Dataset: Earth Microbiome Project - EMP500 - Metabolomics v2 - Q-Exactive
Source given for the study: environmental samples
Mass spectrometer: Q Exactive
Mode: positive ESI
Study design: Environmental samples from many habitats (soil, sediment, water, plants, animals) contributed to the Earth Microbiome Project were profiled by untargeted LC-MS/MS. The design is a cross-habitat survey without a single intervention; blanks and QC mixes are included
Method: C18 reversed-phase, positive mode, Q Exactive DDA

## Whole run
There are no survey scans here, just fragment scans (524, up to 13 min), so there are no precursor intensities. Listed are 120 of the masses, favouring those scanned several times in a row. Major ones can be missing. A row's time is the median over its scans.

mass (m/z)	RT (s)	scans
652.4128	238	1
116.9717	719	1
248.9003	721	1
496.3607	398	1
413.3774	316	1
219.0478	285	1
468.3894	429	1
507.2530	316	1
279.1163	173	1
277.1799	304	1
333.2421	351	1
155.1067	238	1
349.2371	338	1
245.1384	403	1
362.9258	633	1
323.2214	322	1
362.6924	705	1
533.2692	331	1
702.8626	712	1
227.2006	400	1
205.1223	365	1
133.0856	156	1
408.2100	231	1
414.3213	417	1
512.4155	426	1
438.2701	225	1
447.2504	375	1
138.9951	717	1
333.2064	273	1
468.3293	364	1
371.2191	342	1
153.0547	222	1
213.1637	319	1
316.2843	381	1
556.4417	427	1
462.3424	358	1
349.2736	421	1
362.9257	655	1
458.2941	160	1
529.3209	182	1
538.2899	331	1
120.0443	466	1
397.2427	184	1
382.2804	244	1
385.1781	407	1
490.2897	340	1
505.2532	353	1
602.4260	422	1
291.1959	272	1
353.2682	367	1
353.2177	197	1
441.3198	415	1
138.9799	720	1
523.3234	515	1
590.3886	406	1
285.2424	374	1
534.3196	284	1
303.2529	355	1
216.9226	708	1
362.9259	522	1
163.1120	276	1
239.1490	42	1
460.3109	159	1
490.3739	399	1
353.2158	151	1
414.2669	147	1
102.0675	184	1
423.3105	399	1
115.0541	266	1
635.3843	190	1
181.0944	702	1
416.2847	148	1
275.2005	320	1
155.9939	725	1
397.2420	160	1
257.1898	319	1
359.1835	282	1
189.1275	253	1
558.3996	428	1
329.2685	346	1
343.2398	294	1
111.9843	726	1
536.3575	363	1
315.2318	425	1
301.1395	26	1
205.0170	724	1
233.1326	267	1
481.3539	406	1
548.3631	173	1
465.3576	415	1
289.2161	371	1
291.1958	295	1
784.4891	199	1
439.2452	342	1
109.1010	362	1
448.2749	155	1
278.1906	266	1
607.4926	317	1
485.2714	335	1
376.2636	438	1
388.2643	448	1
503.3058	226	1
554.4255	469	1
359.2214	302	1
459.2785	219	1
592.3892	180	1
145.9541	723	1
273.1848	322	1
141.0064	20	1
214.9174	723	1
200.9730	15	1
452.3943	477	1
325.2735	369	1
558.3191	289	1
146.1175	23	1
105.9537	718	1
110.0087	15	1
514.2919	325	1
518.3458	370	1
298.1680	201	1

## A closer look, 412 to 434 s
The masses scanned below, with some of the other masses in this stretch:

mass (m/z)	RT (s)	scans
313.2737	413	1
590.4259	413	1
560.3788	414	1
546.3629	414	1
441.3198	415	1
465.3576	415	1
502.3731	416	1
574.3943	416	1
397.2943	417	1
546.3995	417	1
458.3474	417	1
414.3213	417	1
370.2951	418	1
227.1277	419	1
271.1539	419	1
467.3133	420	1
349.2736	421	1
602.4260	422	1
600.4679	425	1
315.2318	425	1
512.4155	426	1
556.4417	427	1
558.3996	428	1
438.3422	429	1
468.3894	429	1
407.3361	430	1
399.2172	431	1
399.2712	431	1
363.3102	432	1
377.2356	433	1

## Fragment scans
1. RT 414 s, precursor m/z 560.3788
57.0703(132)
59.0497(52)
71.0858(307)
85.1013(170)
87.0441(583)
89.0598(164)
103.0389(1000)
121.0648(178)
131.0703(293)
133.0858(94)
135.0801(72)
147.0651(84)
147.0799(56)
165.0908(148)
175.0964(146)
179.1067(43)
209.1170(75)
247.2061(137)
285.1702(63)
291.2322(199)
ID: [M+NH4]+ of C29H50O9; a weak lead is CCCCCCCCCc1ccc(OCCOCCOCCOCCOCCOCCOCC(=O)O)cc1 or something close to it.
Annotated peaks: 291.2322: C19H31O2+; 285.1702: C15H25O5+; 247.2061: C17H27O+; 209.1170: C12H17O3+; 179.1067: C11H15O2+; 175.0964: C8H15O4+; 165.0908: C10H13O2+; 147.0799: C10H11O+; 147.0651: C6H11O4+; 135.0801: C9H11O+; 133.0858: C6H13O3+; 131.0703: C6H11O3+; 121.0648: C8H9O+; 103.0389: C4H7O3+; 89.0598: C4H9O2+; 87.0441: C4H7O2+; 85.1013: C6H13+; 71.0858: C5H11+; 59.0497: C3H7O+; 57.0703: C4H9+
Structure candidates for C29H50O9 [M+NH4]+, most likely first: CCCCCCCCCc1ccc(OCCOCCOCCOCCOCCOCCOCC(=O)O)cc1, p=36%; CCC(C)CCC(CC)c1ccc(OCCOCCOCCOCCOCCOCCOCC(=O)O)cc1, p=8%; not listed, p=56%

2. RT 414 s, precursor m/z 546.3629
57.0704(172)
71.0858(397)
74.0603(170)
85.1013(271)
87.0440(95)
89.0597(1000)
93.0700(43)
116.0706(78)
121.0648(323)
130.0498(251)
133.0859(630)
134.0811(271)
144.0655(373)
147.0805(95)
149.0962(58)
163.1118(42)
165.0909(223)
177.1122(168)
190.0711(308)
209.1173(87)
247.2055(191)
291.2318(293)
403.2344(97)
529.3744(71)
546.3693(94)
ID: Best ion formula, uncertain: C28H52NO9+. This scan alone may not settle the call.
Annotated peaks: 546.3693: precursor; 291.2318: C19H31O2+; 247.2055: C17H27O+; 209.1173: C12H17O3+; 190.0711: C7H12NO5+; 177.1122: C8H17O4+; 165.0909: C10H13O2+; 163.1118: C11H15O+; 149.0962: C10H13O+; 147.0805: C10H11O+; 133.0859: C6H13O3+; 121.0648: C8H9O+; 93.0700: C7H9+; 89.0597: C4H9O2+; 87.0440: C4H7O2+; 85.1013: C6H13+; 71.0858: C5H11+; 57.0704: C4H9+

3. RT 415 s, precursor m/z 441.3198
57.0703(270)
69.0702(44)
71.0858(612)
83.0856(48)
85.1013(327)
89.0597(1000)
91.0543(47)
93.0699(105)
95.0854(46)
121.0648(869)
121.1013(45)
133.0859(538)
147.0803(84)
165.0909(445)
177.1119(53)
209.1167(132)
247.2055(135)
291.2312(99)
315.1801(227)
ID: [M+H]+ of C25H44O6; a weak lead is CCCCCCC(C)(C)c1ccc(OCCOCCOCCOCCOCCO)cc1 or something close to it.
Annotated peaks: 315.1801: C16H27O6+ loss of C9H18; 291.2312: C19H31O2+ loss of C6H14O4; 247.2055: C17H27O+ loss of C8H18O5; 209.1167: C12H17O3+; 165.0909: C10H13O2+; 147.0803: C10H11O+; 121.1013: C9H13+; 121.0648: C8H9O+; 95.0854: C7H11+; 93.0699: C7H9+; 91.0543: C7H7+; 85.1013: C6H13+; 83.0856: C6H11+; 71.0858: C5H11+; 69.0702: C5H9+; 57.0703: C4H9+
Structure candidates for C25H44O6 [M+H]+, most likely first: CCCCCCC(C)(C)c1ccc(OCCOCCOCCOCCOCCO)cc1, p=18%; CCCCCCCCCc1ccc(OCCOCCOCCOCCOCCO)cc1, p=13%; not listed, p=69%

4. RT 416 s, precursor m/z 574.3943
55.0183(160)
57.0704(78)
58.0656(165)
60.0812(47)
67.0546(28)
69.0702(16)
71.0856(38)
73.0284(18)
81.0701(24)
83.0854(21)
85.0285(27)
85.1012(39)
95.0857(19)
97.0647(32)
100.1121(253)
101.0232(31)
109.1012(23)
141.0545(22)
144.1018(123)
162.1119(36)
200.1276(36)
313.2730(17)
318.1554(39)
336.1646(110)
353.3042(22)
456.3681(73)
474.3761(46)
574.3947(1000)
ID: Candidate ion formulas, none certain: C30H56NO9+ 0.78. Under C30H56NO9+: fragment formulas: 456.3681 C26H50NO5+, 353.3042 C22H41O3+, 336.1646 C14H26NO8+, 318.1554 C14H24NO7+, 313.2730 C19H37O3+, 200.1276 C10H18NO3+, 162.1119 C7H16NO3+, 141.0545 C7H9O3+, 109.1012 C8H13+, 101.0232 C4H5O3+, 97.0647 C6H9O+, 95.0857 C7H11+, 85.1012 C6H13+, 85.0285 C4H5O2+, 83.0854 C6H11+, 81.0701 C6H9+, 73.0284 C3H5O2+, 71.0856 C5H11+, 69.0702 C5H9+, 67.0546 C5H7+, 57.0704 C4H9+, 55.0183 C3H3O+.

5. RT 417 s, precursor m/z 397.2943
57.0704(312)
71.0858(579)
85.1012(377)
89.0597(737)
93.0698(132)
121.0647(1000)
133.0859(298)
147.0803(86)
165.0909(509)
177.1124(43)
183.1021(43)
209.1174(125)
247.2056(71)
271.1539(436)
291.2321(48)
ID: Ion C23H41O5+, likely [M+H]+ of C23H40O5; structure open.
Annotated peaks: 291.2321: C19H31O2+ loss of C4H10O3; 271.1539: C14H23O5+ loss of C9H18; 247.2056: C17H27O+ loss of C6H14O4; 209.1174: C12H17O3+ loss of C11H24O2; 183.1021: C10H15O3+; 165.0909: C10H13O2+; 147.0803: C10H11O+; 121.0647: C8H9O+; 93.0698: C7H9+; 85.1012: C6H13+; 71.0858: C5H11+; 57.0704: C4H9+
Structure candidates for C23H40O5 [M+H]+, most likely first: CCCCCCC(C)(C)c1ccc(OCCOCCOCCOCCO)cc1, p=17%; nonoxynol 4, CCCCCCCCCc1ccc(OCCOCCOCCOCCO)cc1, p=15%; not listed, p=68%

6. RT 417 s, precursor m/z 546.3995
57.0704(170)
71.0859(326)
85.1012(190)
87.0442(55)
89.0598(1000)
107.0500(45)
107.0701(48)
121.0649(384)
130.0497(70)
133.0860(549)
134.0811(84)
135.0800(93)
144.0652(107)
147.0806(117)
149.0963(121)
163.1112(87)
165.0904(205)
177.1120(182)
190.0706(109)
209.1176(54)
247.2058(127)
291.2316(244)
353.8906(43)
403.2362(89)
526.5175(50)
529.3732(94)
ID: Tentatively CCCCCCCCCc1ccc(OCCOCCOCCOCCOCCOCCOCCO)cc1 (C29H52O8, [M+NH4]+). Class: Phenol ethers.
Annotated peaks: 529.3732: C29H53O8+ loss of NH3; 291.2316: C19H31O2+; 247.2058: C17H27O+; 209.1176: C12H17O3+; 190.0706: C7H12NO5+; 165.0904: C10H13O2+; 163.1112: C11H15O+; 149.0963: C10H13O+; 147.0806: C10H11O+; 135.0800: C9H11O+; 121.0649: C8H9O+; 107.0701: C4H11O3+; 107.0500: C7H7O+; 87.0442: C4H7O2+; 85.1012: C6H13+; 71.0859: C5H11+; 57.0704: C4H9+
Structure candidates for C29H52O8 [M+NH4]+, most likely first: CCCCCCCCCc1ccc(OCCOCCOCCOCCOCCOCCOCCO)cc1, p=54%; CCCCCCC(C)(C)c1ccc(OCCOCCOCCOCCOCCOCCOCCO)cc1, p=9%; CCC(C)CCC(CC)c1ccc(OCCOCCOCCOCCOCCOCCOCCO)cc1, p=4%; not listed, p=33%

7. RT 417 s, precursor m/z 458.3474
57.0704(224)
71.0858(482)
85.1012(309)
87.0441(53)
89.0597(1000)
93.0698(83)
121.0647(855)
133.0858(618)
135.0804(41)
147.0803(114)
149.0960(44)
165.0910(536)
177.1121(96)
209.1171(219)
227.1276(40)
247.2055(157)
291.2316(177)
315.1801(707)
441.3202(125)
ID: Comes out with scan 3, and together they fit one molecule, C25H44O6, as [M+H]+ there and [M+NH4]+ here. That would make the ion C25H48NO6+.
Annotated peaks: 441.3202: C25H45O6+ loss of NH3; 315.1801: C16H27O6+ loss of C9H21N; 247.2055: C17H27O+; 227.1276: C12H19O4+; 209.1171: C12H17O3+; 165.0910: C10H13O2+; 149.0960: C10H13O+; 147.0803: C10H11O+; 135.0804: C9H11O+; 121.0647: C8H9O+; 93.0698: C7H9+; 87.0441: C4H7O2+; 85.1012: C6H13+; 71.0858: C5H11+; 57.0704: C4H9+
Structure candidates for C25H44O6 [M+NH4]+, most likely first: CCCCCCC(C)(C)c1ccc(OCCOCCOCCOCCOCCO)cc1, p=28%; CCCCCCCCCc1ccc(OCCOCCOCCOCCOCCO)cc1, p=14%; not listed, p=58%

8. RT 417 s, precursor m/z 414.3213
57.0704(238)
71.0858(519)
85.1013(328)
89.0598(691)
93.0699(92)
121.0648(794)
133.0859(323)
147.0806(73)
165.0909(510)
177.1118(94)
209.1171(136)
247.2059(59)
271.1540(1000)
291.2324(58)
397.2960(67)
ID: Elutes with scan 5, and the two masses fit one molecule, C23H40O5, as [M+H]+ there and [M+NH4]+ here. The ion is then C23H44NO5+.
Annotated peaks: 397.2960: C23H41O5+ loss of NH3; 271.1540: C14H23O5+ loss of C9H21N; 209.1171: C12H17O3+; 165.0909: C10H13O2+; 147.0806: C10H11O+; 121.0648: C8H9O+; 93.0699: C7H9+; 85.1013: C6H13+; 71.0858: C5H11+; 57.0704: C4H9+

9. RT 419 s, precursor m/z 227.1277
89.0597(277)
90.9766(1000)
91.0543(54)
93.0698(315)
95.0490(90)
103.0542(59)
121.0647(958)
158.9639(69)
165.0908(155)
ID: Ion C12H19O4+, likely [M+H]+ of C12H18O4; structure open.
Annotated peaks: 165.0908: C10H13O2+ loss of C2H6O2; 121.0647: C8H9O+ loss of C4H10O3; 103.0542: C8H7+; 95.0490: C6H7O+ loss of C6H12O3; 93.0698: C7H9+ loss of C5H10O4; 91.0543: C7H7+ loss of C5H12O4; 89.0597: C4H9O2+ loss of C8H10O2
Structure candidates for C12H18O4 [M+H]+, most likely first: 2-[2-(2-phenoxyethoxy)ethoxy]ethanol, OCCOCCOCCOc1ccccc1, p=60%; not listed, p=40%

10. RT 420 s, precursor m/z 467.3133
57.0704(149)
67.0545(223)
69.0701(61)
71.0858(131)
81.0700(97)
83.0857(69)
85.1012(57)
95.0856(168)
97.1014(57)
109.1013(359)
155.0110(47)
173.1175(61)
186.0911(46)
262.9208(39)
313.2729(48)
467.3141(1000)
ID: Best ion formula, uncertain: C28H44NaO4+.
Annotated peaks: 467.3141: precursor; 313.2729: C19H37O3+ loss of C9H7NaO; 173.1175: C9H17O3+; 109.1013: C8H13+; 97.1014: C7H13+; 95.0856: C7H11+; 85.1012: C6H13+; 83.0857: C6H11+; 81.0700: C6H9+; 71.0858: C5H11+; 69.0701: C5H9+; 67.0545: C5H7+; 57.0704: C4H9+

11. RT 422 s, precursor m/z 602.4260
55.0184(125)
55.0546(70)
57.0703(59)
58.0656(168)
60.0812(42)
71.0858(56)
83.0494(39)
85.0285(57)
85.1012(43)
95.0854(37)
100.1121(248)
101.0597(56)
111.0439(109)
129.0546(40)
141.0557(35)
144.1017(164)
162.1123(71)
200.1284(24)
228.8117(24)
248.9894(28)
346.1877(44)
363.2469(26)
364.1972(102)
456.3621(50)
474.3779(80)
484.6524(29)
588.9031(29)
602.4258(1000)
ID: Candidate ion formulas, none certain: C32H60NO9+ 0.79. Under C32H60NO9+: assigned product ions: 474.3779 C26H52NO6+, 364.1972 C16H30NO8+, 200.1284 C10H18NO3+, 162.1123 C7H16NO3+, 129.0546 C6H9O3+, 111.0439 C6H7O2+, 101.0597 C5H9O2+, 95.0854 C7H11+, 85.1012 C6H13+, 85.0285 C4H5O2+, 83.0494 C5H7O+, 71.0858 C5H11+, 57.0703 C4H9+, 55.0546 C4H7+, 55.0184 C3H3O+.

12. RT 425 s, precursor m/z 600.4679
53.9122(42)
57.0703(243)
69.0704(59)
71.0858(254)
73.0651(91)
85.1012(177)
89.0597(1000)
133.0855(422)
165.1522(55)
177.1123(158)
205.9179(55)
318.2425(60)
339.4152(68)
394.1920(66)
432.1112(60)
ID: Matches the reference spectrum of Polidocanol. Formula C30H62O10, ion [M+NH4]+, structure C(CCCC)CCCCCCCOCCOCCOCCOCCOCCOCCOCCOCCOCCO. Chain, branch and double-bond positions are not determined.
Annotated peaks: 177.1123: C8H17O4+; 133.0855: C6H13O3+; 89.0597: C4H9O2+; 85.1012: C6H13+; 73.0651: C4H9O+; 71.0858: C5H11+; 57.0703: C4H9+

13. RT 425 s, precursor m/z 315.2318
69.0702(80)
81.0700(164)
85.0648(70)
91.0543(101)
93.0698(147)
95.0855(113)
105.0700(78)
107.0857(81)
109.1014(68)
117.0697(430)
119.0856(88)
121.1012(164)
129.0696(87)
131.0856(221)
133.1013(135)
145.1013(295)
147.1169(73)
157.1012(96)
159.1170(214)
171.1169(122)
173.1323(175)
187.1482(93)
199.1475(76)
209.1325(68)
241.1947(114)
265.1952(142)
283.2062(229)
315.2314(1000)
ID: A weak lead: FA 20:5;O methyl ester, C21H32O3, [M+H-H2O]+.
Annotated peaks: 315.2314: precursor; 283.2062: C20H27O+ loss of CH4O; 265.1952: C20H25+; 241.1947: C18H25+ loss of C3H6O2; 199.1475: C15H19+ loss of C6H12O2; 187.1482: C14H19+ loss of C7H12O2; 173.1323: C13H17+ loss of C8H14O2; 171.1169: C13H15+ loss of C8H16O2; 159.1170: C12H15+ loss of C9H16O2; 157.1012: C12H13+ loss of C9H18O2; 147.1169: C11H15+ loss of C10H16O2; 145.1013: C11H13+ loss of C10H18O2; 133.1013: C10H13+ loss of C11H18O2; 131.0856: C10H11+ loss of C11H20O2; 129.0696: C10H9+ loss of C11H22O2; 121.1012: C9H13+ loss of C12H18O2; 119.0856: C9H11+ loss of C12H20O2; 117.0697: C9H9+ loss of C12H22O2; 109.1014: C8H13+; 107.0857: C8H11+; 105.0700: C8H9+; 95.0855: C7H11+; 93.0698: C7H9+; 91.0543: C7H7+; 85.0648: C5H9O+; 81.0700: C6H9+; 69.0702: C5H9+

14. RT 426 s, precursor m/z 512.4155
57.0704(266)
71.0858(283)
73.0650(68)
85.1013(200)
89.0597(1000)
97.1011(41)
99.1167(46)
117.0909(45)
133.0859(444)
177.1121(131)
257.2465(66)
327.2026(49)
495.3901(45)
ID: [M+NH4]+ of C26H54O8; a weak lead is Dodecylheptaglycol, CCCCCCCCCCCCOCCOCCOCCOCCOCCOCCOCCO or something close to it.
Annotated peaks: 495.3901: C26H55O8+ loss of NH3; 257.2465: C16H33O2+; 177.1121: C8H17O4+; 133.0859: C6H13O3+; 117.0909: C6H13O2+; 99.1167: C7H15+; 97.1011: C7H13+; 89.0597: C4H9O2+; 85.1013: C6H13+; 73.0650: C4H9O+; 71.0858: C5H11+; 57.0704: C4H9+

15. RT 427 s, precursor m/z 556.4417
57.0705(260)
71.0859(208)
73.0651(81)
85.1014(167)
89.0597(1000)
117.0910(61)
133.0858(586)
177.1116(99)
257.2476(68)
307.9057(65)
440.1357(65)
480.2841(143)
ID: Likely Octaethylene glycol monododecyl ether, CCCCCCCCCCCCOCCOCCOCCOCCOCCOCCOCCOCCO or a close isomer (C28H58O9, [M+NH4]+).
Annotated peaks: 257.2476: C16H33O2+; 177.1116: C8H17O4+; 133.0858: C6H13O3+; 117.0910: C6H13O2+; 89.0597: C4H9O2+; 85.1014: C6H13+; 73.0651: C4H9O+; 71.0859: C5H11+; 57.0705: C4H9+

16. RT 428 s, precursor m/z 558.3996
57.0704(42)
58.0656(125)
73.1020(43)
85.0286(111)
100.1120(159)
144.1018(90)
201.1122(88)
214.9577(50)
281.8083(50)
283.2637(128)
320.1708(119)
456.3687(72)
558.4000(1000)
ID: Best ion formula, uncertain: C30H56NO8+. This ion alone may not settle the call.
Annotated peaks: 558.4000: precursor; 456.3687: C26H50NO5+ loss of C4H6O3; 320.1708: C14H26NO7+; 283.2637: C18H35O2+; 201.1122: C10H17O4+; 85.0286: C4H5O2+; 73.1020: C5H13+; 57.0704: C4H9+

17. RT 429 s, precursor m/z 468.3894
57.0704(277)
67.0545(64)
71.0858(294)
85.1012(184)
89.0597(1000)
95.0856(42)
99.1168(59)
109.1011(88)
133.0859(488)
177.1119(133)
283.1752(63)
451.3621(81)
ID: [M+NH4]+ of C24H50O7; a weak lead is Hexaethylene glycol monododecyl ether, CCCCCCCCCCCCOCCOCCOCCOCCOCCOCCO or something close to it.
Annotated peaks: 451.3621: C24H51O7+ loss of NH3; 283.1752: C12H27O7+ loss of C12H27N; 109.1011: C8H13+; 99.1168: C7H15+; 95.0856: C7H11+; 85.1012: C6H13+; 71.0858: C5H11+; 67.0545: C5H7+; 57.0704: C4H9+

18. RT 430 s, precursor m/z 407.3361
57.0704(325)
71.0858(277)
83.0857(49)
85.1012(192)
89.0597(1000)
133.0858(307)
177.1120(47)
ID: Neutral formula C22H46O6 ([M+H]+); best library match Laureth-5, SMILES C(CCCCCCCCC)CCOCCOCCOCCOCCOCCO. Chain, branch and double-bond positions are not determined.
Annotated peaks: 85.1012: C6H13+; 83.0857: C6H11+; 71.0858: C5H11+; 57.0704: C4H9+

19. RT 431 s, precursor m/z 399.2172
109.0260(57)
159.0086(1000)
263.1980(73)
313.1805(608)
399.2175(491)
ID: Best ion formula, uncertain: C19H36NaO5S+.
Annotated peaks: 399.2175: precursor; 313.1805: C15H30NaO3S+ loss of C4H6O2; 263.1980: C15H28NaO2+ loss of C4H8O3S; 109.0260: C4H6NaO2+

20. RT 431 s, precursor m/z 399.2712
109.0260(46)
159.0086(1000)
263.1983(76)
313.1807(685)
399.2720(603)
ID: The ion is C20H40NaO6+. This ion alone may not settle the call.

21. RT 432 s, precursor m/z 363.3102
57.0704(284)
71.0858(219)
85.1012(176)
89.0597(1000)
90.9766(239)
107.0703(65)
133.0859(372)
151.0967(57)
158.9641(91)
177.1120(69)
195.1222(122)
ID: Formula C20H42O5, ion [M+H]+. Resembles 3,6,9,12-Tetraoxatetracosan-1-ol (CCCCCCCCCCCCOCCOCCOCCOCCO) but not peak for peak; possibly an isomer. The spectrum does not place double bonds or branches.
Annotated peaks: 195.1222: C8H19O5+ loss of C12H24; 151.0967: C6H15O4+; 107.0703: C4H11O3+; 85.1012: C6H13+; 71.0858: C5H11+; 57.0704: C4H9+

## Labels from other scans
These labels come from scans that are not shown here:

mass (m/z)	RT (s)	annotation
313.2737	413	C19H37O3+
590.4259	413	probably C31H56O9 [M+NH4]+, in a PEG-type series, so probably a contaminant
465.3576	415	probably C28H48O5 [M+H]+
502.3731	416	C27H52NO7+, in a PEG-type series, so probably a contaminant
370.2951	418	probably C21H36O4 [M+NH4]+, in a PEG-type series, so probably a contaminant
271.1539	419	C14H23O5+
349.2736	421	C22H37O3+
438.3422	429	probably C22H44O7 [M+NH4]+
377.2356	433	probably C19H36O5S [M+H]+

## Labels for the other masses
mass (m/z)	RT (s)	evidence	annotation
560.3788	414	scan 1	tentatively CCCCCCCCCc1ccc(OCCOCCOCCOCCOCCOCCOCC(=O)O)cc1 or an isomer, C29H50O9 [M+NH4]+, usually a lab contaminant
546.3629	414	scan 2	tentatively C28H52NO9+
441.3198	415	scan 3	tentatively CCCCCCC(C)(C)c1ccc(OCCOCCOCCOCCOCCO)cc1 or an isomer, C25H44O6 [M+H]+, usually a lab contaminant
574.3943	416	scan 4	no label
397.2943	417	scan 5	probably C23H40O5 [M+H]+
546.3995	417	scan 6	tentatively CCCCCCCCCc1ccc(OCCOCCOCCOCCOCCOCCOCCO)cc1, C29H52O8 [M+NH4]+, usually a lab contaminant
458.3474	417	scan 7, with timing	probably [M+NH4]+ of the molecule that gives 441.3198 (tentatively CCCCCCC(C)(C)c1ccc(OCCOCCOCCOCCOCCO)cc1 or an isomer), usually a lab contaminant
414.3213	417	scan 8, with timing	probably [M+NH4]+ of the molecule that gives 397.2943 (C23H40O5)
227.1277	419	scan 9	probably C12H18O4 [M+H]+
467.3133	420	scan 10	tentatively C28H44NaO4+
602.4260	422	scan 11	no label
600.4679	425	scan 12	putatively Polidocanol or an isomer, C30H62O10 [M+NH4]+, usually a lab contaminant
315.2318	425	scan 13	tentatively FA 20:5;O methyl ester, C21H32O3 [M+H-H2O]+
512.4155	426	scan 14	tentatively Dodecylheptaglycol or an isomer, C26H54O8 [M+NH4]+, usually a lab contaminant
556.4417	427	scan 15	likely Octaethylene glycol monododecyl ether or an isomer, C28H58O9 [M+NH4]+, usually a lab contaminant
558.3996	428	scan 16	tentatively C30H56NO8+
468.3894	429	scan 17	tentatively Hexaethylene glycol monododecyl ether or an isomer, C24H50O7 [M+NH4]+, usually a lab contaminant
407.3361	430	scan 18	putatively Laureth-5 or an isomer, C22H46O6 [M+H]+, usually a lab contaminant
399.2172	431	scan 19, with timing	probably [M+Na]+ of the molecule that gives 377.2356 (C19H36O5S)
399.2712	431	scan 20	probably C20H40NaO6+
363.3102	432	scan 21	tentatively 3,6,9,12-Tetraoxatetracosan-1-ol or an isomer, C20H42O5 [M+H]+, usually a lab contaminant

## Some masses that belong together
- At 415 s, 2 masses probably come from one molecule, tentatively CCCCCCC(C)(C)c1ccc(OCCOCCOCCOCCOCCO)cc1 or an isomer (C25H44O6), usually a lab contaminant: 441.3198 [M+H]+ and 458.3474 [M+NH4]+.
- At 417 s, 2 masses probably come from one molecule, C23H40O5: 397.2943 [M+H]+ and 414.3213 [M+NH4]+.
- At 433 s, 2 masses probably come from one molecule, C19H36O5S: 377.2356 [M+H]+ and 399.2172 [M+Na]+.